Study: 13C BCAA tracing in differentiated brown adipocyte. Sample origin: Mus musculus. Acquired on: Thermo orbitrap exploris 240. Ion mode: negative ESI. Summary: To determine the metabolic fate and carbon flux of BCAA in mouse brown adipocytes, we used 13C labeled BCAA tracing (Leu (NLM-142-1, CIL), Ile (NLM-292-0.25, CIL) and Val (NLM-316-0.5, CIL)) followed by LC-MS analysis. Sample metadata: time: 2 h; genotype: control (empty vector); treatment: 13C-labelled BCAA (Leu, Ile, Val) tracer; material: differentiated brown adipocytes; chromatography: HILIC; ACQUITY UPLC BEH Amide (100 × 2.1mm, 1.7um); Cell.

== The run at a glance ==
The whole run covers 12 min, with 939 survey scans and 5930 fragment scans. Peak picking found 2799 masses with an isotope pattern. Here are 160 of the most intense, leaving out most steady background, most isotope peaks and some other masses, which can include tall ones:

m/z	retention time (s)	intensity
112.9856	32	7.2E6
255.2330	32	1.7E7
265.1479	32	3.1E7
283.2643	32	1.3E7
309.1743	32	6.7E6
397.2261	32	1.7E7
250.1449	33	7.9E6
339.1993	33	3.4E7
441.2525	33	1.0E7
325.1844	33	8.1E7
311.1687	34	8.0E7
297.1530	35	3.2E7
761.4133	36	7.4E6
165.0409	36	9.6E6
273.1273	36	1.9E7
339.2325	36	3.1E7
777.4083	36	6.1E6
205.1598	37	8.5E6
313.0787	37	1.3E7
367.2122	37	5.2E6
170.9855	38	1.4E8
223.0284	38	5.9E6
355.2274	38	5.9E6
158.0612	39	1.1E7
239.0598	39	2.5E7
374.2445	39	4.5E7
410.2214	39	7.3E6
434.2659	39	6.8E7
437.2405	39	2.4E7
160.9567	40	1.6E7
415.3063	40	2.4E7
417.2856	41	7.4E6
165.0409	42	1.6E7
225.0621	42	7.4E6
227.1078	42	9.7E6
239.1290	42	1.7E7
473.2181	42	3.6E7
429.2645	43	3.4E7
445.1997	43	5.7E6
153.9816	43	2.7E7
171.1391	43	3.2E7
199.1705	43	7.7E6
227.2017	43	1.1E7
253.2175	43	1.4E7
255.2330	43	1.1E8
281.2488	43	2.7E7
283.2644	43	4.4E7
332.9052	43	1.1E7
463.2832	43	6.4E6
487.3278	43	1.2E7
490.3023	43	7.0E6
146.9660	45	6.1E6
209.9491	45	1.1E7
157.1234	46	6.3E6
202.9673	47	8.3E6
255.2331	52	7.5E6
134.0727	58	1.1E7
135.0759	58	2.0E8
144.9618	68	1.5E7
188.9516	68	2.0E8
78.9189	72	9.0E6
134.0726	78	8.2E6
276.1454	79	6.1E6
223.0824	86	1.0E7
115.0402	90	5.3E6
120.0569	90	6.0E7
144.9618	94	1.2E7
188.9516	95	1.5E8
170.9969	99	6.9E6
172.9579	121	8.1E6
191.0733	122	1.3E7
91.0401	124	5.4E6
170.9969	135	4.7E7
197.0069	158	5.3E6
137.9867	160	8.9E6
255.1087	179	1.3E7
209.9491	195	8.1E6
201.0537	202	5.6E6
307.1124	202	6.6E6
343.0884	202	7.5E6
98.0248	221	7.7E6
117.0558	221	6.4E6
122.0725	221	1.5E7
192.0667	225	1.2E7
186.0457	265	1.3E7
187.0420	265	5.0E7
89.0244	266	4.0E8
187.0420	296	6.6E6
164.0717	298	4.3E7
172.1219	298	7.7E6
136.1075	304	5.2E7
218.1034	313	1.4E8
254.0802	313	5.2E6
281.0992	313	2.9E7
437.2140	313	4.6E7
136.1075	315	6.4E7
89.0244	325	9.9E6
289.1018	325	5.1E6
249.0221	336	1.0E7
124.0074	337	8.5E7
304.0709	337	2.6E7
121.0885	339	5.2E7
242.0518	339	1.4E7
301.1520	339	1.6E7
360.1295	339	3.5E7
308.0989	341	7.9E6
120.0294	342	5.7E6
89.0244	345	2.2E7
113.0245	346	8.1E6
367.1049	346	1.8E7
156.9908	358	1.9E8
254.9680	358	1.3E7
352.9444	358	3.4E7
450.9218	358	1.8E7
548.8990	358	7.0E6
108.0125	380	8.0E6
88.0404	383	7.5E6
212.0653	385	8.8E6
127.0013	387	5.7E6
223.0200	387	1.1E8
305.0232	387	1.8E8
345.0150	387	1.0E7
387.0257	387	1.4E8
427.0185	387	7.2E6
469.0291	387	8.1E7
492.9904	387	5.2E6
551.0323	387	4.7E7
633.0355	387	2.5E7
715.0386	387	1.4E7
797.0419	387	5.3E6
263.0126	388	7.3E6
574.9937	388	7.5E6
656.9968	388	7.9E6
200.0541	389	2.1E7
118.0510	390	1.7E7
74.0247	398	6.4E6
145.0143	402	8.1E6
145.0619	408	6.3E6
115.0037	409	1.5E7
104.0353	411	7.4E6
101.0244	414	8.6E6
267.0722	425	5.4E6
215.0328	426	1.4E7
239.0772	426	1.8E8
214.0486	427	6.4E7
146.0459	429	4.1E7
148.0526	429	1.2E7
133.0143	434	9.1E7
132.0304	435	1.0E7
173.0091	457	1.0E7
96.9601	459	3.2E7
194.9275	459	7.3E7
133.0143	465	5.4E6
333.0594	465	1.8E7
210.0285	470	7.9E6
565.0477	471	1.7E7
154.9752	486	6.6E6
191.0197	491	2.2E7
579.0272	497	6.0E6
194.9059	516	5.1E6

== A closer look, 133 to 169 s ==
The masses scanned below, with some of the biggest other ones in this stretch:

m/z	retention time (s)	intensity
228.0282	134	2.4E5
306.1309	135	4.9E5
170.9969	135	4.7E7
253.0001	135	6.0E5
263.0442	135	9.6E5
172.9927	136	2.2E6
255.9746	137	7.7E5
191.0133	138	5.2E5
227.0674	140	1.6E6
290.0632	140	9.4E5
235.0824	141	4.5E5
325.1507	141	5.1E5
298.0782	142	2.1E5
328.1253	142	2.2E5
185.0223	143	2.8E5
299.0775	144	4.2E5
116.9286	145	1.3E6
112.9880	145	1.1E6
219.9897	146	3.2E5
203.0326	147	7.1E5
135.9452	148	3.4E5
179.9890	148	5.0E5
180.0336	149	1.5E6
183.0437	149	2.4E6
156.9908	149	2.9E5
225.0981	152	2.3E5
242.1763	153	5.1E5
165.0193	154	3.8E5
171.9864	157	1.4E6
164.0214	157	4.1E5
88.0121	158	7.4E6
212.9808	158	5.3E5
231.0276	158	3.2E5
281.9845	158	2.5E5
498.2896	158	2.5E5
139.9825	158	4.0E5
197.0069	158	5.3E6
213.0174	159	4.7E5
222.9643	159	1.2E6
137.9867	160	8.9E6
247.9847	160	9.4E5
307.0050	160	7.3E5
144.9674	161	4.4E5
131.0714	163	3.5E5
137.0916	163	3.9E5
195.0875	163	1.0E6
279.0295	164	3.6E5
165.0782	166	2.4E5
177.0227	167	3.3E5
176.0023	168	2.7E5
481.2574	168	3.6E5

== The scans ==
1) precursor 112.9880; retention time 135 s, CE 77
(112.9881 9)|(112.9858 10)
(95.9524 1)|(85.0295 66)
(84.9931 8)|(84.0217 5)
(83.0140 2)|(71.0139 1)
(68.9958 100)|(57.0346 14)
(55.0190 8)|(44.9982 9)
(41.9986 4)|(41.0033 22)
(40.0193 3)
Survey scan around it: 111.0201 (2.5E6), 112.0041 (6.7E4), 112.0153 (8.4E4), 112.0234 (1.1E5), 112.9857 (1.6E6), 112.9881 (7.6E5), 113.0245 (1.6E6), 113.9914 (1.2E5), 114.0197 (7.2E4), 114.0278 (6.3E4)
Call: Best ion formula, uncertain: C4HO4-. This spectrum alone may not be enough to confirm it. The spectrum may be mixed.

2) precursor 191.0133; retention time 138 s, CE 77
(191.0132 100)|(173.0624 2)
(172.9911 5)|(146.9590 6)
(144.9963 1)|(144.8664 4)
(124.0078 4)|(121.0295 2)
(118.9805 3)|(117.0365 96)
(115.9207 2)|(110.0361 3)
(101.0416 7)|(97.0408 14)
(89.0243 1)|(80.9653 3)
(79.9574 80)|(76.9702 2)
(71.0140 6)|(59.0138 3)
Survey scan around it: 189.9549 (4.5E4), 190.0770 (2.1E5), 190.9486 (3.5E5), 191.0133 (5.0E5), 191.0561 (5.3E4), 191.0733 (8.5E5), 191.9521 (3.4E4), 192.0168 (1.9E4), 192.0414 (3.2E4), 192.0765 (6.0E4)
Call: Best ion formula, uncertain: C5H7N2O4S-. The spectrum may be mixed.

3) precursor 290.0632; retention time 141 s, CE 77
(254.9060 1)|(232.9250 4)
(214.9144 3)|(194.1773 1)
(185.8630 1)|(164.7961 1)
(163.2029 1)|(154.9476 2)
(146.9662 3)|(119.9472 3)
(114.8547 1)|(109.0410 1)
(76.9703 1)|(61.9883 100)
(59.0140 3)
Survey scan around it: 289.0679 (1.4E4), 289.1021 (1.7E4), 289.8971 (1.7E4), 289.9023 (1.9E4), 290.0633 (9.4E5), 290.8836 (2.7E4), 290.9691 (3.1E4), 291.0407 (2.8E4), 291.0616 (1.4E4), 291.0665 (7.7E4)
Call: Tentative formulas, best first: C9H12N3O8- 0.61.

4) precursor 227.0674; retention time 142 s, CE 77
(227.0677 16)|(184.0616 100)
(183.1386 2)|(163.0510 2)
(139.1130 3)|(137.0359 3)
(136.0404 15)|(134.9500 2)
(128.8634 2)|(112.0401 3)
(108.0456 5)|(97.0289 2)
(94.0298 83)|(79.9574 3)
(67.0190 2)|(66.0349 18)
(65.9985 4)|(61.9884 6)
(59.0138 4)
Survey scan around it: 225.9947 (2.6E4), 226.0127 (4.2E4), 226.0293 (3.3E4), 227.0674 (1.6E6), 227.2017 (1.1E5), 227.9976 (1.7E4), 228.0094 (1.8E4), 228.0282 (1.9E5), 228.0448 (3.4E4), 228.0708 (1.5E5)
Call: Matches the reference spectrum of deoxyuridine. Formula C9H12N2O5, ion [M-H]-, structure C1(n2ccc(=O)[nH]c2=O)CC(O)C(CO)O1. (Pyrimidine nucleosides).
Annotated peaks:
  66.0349 C4H4N-
  94.0298 C5H4NO-
  112.0401 C5H6NO2-
  136.0404 C7H6NO2- (loss of C2H5NO3)
  137.0359 C6H5N2O2- (loss of C3H6O3)
  184.0616 C8H10NO4- (loss of HNCO)
  227.0677 C9H11N2O5- precursor

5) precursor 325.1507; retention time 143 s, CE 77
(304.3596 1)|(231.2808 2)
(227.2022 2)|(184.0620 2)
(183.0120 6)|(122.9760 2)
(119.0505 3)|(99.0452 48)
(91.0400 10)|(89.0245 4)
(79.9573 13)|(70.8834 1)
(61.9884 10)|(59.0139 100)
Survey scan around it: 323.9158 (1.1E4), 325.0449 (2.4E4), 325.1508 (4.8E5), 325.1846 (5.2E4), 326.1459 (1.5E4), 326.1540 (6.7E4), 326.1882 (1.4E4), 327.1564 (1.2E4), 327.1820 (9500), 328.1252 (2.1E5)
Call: Tentative formulas, best first: C13H25O9- 0.85. Assuming C13H25O9-: fragments: 99.0452 C5H7O2-, 91.0400 C3H7O3-, 59.0139 C2H3O2-.

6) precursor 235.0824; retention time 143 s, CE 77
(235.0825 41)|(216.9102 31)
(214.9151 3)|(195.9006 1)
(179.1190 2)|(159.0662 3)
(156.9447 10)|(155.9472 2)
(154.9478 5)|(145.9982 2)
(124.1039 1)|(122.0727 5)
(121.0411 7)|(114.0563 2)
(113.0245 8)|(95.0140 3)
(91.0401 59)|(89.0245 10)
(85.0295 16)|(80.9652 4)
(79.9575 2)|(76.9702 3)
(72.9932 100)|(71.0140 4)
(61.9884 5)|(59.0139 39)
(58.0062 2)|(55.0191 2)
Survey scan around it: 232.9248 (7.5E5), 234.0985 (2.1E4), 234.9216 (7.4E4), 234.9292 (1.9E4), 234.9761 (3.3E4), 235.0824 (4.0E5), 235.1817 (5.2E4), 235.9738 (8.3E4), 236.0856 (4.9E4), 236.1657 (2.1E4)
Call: Likely formula C9H16O7 ([M-H]-, ion C9H15O7-). (p = 0.72).
Annotated peaks:
  59.0139 C2H3O2-
  72.9932 C2HO3-
  85.0295 C4H5O2-
  89.0245 C3H5O3-
  91.0401 C3H7O3-
  113.0245 C5H5O3-
  235.0825 C9H15O7- precursor

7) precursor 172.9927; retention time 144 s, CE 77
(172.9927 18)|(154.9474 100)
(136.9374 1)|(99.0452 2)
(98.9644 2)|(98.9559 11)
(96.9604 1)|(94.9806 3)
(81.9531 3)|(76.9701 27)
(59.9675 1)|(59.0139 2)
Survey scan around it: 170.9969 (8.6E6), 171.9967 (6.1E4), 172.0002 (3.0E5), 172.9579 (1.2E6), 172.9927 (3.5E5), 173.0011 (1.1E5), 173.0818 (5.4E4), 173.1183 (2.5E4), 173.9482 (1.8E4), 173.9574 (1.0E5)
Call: Likely inorganic or metal-containing ion. (p = 0.80) The spectrum may be mixed.

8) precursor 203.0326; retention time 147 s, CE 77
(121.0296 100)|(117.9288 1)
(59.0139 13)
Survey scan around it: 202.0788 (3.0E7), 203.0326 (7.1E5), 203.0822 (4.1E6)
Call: Likely formula C8H8O2 ([M-H+HCOONa]-, ion C9H8NaO4-). This ion alone may not settle the call. (p = 0.87) The spectrum may be mixed.
Annotated peaks:
  59.0139 C2H3O2-
  121.0296 C7H5O2- (loss of C2H3NaO2)

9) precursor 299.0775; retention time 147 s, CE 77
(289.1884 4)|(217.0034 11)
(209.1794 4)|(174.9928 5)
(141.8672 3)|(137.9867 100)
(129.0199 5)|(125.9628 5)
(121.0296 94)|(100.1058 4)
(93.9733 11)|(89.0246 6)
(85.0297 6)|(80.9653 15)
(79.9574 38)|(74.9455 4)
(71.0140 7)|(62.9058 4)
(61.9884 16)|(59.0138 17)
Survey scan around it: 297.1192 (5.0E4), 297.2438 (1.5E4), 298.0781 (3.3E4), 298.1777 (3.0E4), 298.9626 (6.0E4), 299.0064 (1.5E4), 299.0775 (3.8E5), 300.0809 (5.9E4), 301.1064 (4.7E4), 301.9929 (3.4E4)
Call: By mass alone: 89.0246 C3H5O3-, 85.0297 C4H5O2-, 71.0140 C3H3O2-, 59.0138 C2H3O2-.

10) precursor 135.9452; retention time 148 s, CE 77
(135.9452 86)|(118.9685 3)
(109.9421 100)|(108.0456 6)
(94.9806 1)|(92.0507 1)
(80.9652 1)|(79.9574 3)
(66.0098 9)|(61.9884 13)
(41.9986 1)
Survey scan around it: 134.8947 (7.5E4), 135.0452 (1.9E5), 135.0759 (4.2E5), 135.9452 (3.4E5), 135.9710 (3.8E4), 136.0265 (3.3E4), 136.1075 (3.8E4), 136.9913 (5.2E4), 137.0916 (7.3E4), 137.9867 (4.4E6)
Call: Likely inorganic or metal-containing ion. (p = 0.80)

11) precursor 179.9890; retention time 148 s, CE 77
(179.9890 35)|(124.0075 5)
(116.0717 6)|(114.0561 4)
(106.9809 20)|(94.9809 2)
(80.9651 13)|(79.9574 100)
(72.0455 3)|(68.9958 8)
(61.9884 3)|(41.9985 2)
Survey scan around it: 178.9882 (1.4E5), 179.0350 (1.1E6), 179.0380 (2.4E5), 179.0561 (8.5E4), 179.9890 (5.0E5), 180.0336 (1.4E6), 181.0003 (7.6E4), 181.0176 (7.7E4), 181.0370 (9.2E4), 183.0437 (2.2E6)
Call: Best ion formula, uncertain: C3F6NO-. A better scan would help confirm this. The spectrum may be mixed.

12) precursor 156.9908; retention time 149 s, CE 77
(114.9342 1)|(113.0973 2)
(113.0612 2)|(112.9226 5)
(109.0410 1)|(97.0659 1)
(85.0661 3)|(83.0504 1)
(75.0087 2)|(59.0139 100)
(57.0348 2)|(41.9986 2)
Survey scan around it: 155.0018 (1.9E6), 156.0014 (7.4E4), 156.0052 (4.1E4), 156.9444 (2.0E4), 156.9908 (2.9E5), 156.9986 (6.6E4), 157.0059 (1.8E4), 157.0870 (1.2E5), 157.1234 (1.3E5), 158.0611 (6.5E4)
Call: Mass differences fit H3PO4 to 59.0139. By mass alone: 59.0139 C2H3O2-. The spectrum may be mixed.

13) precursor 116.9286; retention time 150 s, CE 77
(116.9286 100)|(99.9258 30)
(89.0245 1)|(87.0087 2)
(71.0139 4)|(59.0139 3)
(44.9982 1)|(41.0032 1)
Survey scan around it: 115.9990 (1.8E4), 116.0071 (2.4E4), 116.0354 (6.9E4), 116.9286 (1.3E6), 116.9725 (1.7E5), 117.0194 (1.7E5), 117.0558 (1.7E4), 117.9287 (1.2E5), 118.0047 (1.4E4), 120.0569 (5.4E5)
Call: Unassigned.

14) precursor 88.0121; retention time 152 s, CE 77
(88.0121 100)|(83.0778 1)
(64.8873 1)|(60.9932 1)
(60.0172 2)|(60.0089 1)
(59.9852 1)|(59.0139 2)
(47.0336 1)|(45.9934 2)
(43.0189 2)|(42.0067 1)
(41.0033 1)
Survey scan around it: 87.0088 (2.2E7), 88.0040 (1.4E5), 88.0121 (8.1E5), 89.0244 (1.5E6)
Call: Ion formula C3H3O3-; adduct and structure open. The selected precursor is its M+1 isotope peak.

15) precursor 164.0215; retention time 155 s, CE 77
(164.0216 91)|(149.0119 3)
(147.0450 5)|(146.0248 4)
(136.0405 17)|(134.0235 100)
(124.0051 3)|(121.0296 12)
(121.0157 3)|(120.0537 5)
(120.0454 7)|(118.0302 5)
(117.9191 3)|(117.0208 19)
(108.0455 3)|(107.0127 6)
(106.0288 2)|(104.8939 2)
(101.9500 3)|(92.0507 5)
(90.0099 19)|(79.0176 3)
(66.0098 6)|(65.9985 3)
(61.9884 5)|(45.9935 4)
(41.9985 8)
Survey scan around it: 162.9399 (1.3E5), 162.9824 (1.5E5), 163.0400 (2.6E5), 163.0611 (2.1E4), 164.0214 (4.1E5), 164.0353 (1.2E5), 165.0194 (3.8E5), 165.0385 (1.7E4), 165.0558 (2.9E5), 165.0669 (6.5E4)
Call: Ion formula C5H2N5O2-; adduct and structure open.

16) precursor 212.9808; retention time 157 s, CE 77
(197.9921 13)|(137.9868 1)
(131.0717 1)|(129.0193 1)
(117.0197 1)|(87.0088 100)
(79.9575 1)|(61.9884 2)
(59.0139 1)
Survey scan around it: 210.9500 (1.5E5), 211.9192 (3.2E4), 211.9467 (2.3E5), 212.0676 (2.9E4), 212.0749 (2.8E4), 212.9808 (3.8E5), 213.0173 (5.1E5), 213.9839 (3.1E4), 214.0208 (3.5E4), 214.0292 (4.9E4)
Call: By mass alone: 87.0088 C3H3O3-. Tentative formulas, best first: C4H6O8P- 0.77. If right, neutral C4H7O8P, [M-H]-. The spectrum may be mixed.

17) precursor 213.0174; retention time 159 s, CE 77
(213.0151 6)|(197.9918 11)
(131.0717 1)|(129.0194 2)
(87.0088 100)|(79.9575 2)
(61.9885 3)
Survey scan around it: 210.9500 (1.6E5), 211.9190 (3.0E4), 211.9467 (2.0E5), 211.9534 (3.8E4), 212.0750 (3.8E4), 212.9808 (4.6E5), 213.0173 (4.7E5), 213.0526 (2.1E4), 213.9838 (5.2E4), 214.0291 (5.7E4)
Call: Best ion formula, uncertain: C6H10ClO6-. (p = 0.77) The spectrum may be mixed.
Structure candidates for C6H10O6 [M+Cl]-, most likely first:
  2,3,4-trihydroxy-5-(hydroxymethyl)oxolane-2-carbaldehyde, O=CC1(O)OC(CO)C(O)C1O, p=0.08
  Glucosone, O=CC(=O)C(O)C(O)C(O)CO, p=0.08
  [(2R,3S,4R)-3,4,5-trihydroxy-1-oxopentan-2-yl] formate, O=COC(C=O)C(O)C(O)CO, p=0.05
  [2,4-dihydroxy-5-(hydroxymethyl)oxolan-3-yl] formate, O=COC1C(O)OC(CO)C1O, p=0.04
  2-hydroxy-2-[(1R,2R)-1,2,3-trihydroxypropyl]propanedial, O=CC(O)(C=O)C(O)C(O)CO, p=0.04
  something else, p=0.71
Annotated peaks:
  87.0088 C3H3O3-
  213.0151 C6H10ClO6- precursor

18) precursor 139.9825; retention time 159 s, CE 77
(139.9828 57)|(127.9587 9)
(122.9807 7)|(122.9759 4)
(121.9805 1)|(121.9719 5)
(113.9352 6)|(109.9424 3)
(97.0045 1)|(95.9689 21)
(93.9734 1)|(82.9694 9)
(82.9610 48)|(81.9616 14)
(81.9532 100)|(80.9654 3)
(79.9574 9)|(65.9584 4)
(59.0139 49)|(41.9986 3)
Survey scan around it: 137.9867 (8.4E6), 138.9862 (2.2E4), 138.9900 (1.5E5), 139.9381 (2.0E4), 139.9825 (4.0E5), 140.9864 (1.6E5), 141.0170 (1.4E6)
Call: Likely inorganic or metal-containing ion. (p = 0.80)

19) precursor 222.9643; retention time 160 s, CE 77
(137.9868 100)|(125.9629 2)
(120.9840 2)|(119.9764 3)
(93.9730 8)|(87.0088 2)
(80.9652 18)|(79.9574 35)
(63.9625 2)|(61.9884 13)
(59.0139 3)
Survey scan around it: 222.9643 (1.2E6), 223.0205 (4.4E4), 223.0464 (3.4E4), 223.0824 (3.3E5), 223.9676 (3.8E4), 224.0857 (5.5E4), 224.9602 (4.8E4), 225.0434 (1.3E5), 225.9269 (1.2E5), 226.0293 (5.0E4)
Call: Likely inorganic or metal-containing ion. (p = 0.80)

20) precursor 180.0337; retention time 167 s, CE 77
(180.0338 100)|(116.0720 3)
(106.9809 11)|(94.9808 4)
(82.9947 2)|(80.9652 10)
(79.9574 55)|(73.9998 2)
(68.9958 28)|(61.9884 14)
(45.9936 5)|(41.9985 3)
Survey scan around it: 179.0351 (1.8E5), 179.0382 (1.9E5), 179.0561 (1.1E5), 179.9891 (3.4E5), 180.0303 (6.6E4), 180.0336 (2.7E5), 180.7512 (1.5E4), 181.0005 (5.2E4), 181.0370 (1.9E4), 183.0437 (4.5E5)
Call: Likely inorganic or metal-containing ion. (p = 0.80) The spectrum may be mixed.

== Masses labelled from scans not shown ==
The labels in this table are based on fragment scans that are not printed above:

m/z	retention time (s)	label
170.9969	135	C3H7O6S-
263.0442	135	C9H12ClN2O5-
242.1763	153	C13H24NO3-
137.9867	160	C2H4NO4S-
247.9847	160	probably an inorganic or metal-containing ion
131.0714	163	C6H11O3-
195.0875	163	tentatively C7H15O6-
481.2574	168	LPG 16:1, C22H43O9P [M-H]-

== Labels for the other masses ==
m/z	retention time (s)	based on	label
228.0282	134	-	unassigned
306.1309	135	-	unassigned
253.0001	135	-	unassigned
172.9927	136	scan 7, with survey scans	probably an isotope peak of 170.9969
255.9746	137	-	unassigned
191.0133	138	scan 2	tentatively C5H7N2O4S- (the spectrum may be mixed)
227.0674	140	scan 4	putatively deoxyuridine, C9H12N2O5 [M-H]-
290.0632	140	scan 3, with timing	probably [M+NO3]- of the molecule that gives 227.0674 (putatively deoxyuridine)
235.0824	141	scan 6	probably C9H16O7 [M-H]-
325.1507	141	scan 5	unassigned
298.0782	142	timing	probably [M+NO3]- of the molecule that gives 235.0824 (C9H16O7)
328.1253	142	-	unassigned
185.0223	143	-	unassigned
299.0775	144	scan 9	unassigned
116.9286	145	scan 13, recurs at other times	unassigned (perhaps background, or a peak's tail)
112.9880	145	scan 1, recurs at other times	tentatively C4HO4- (the spectrum may be mixed) (perhaps background, or a peak's tail)
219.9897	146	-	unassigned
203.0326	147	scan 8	probably C8H8O2 [M-H+HCOONa]- (the spectrum may be mixed)
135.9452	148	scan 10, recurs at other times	probably an inorganic or metal-containing ion (perhaps background, or a peak's tail)
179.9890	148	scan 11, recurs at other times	tentatively C3F6NO- (the spectrum may be mixed) (perhaps background, or a peak's tail)
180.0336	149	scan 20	probably an inorganic or metal-containing ion
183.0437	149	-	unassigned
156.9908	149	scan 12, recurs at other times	unassigned (perhaps background, or a peak's tail)
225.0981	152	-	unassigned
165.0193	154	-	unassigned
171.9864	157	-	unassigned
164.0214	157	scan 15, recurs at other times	probably C5H2N5O2- (perhaps background, or a peak's tail)
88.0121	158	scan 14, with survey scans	probably an isotope peak of 87.0087
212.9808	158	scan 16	unassigned
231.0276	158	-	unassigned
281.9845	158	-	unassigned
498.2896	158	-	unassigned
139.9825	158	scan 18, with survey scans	probably an isotope peak of 137.9867
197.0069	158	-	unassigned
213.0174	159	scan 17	tentatively C6H10ClO6- (the spectrum may be mixed)
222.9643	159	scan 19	probably an inorganic or metal-containing ion
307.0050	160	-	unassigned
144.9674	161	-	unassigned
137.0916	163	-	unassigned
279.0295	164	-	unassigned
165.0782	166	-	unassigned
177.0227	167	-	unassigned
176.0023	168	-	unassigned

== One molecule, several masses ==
- At 140 s, 2 masses probably come from one molecule, putatively deoxyuridine (C9H12N2O5): 227.0674 [M-H]- and 290.0632 [M+NO3]-.
- At 141 s, 2 masses probably come from one molecule, C9H16O7: 235.0824 [M-H]- and 298.0782 [M+NO3]-.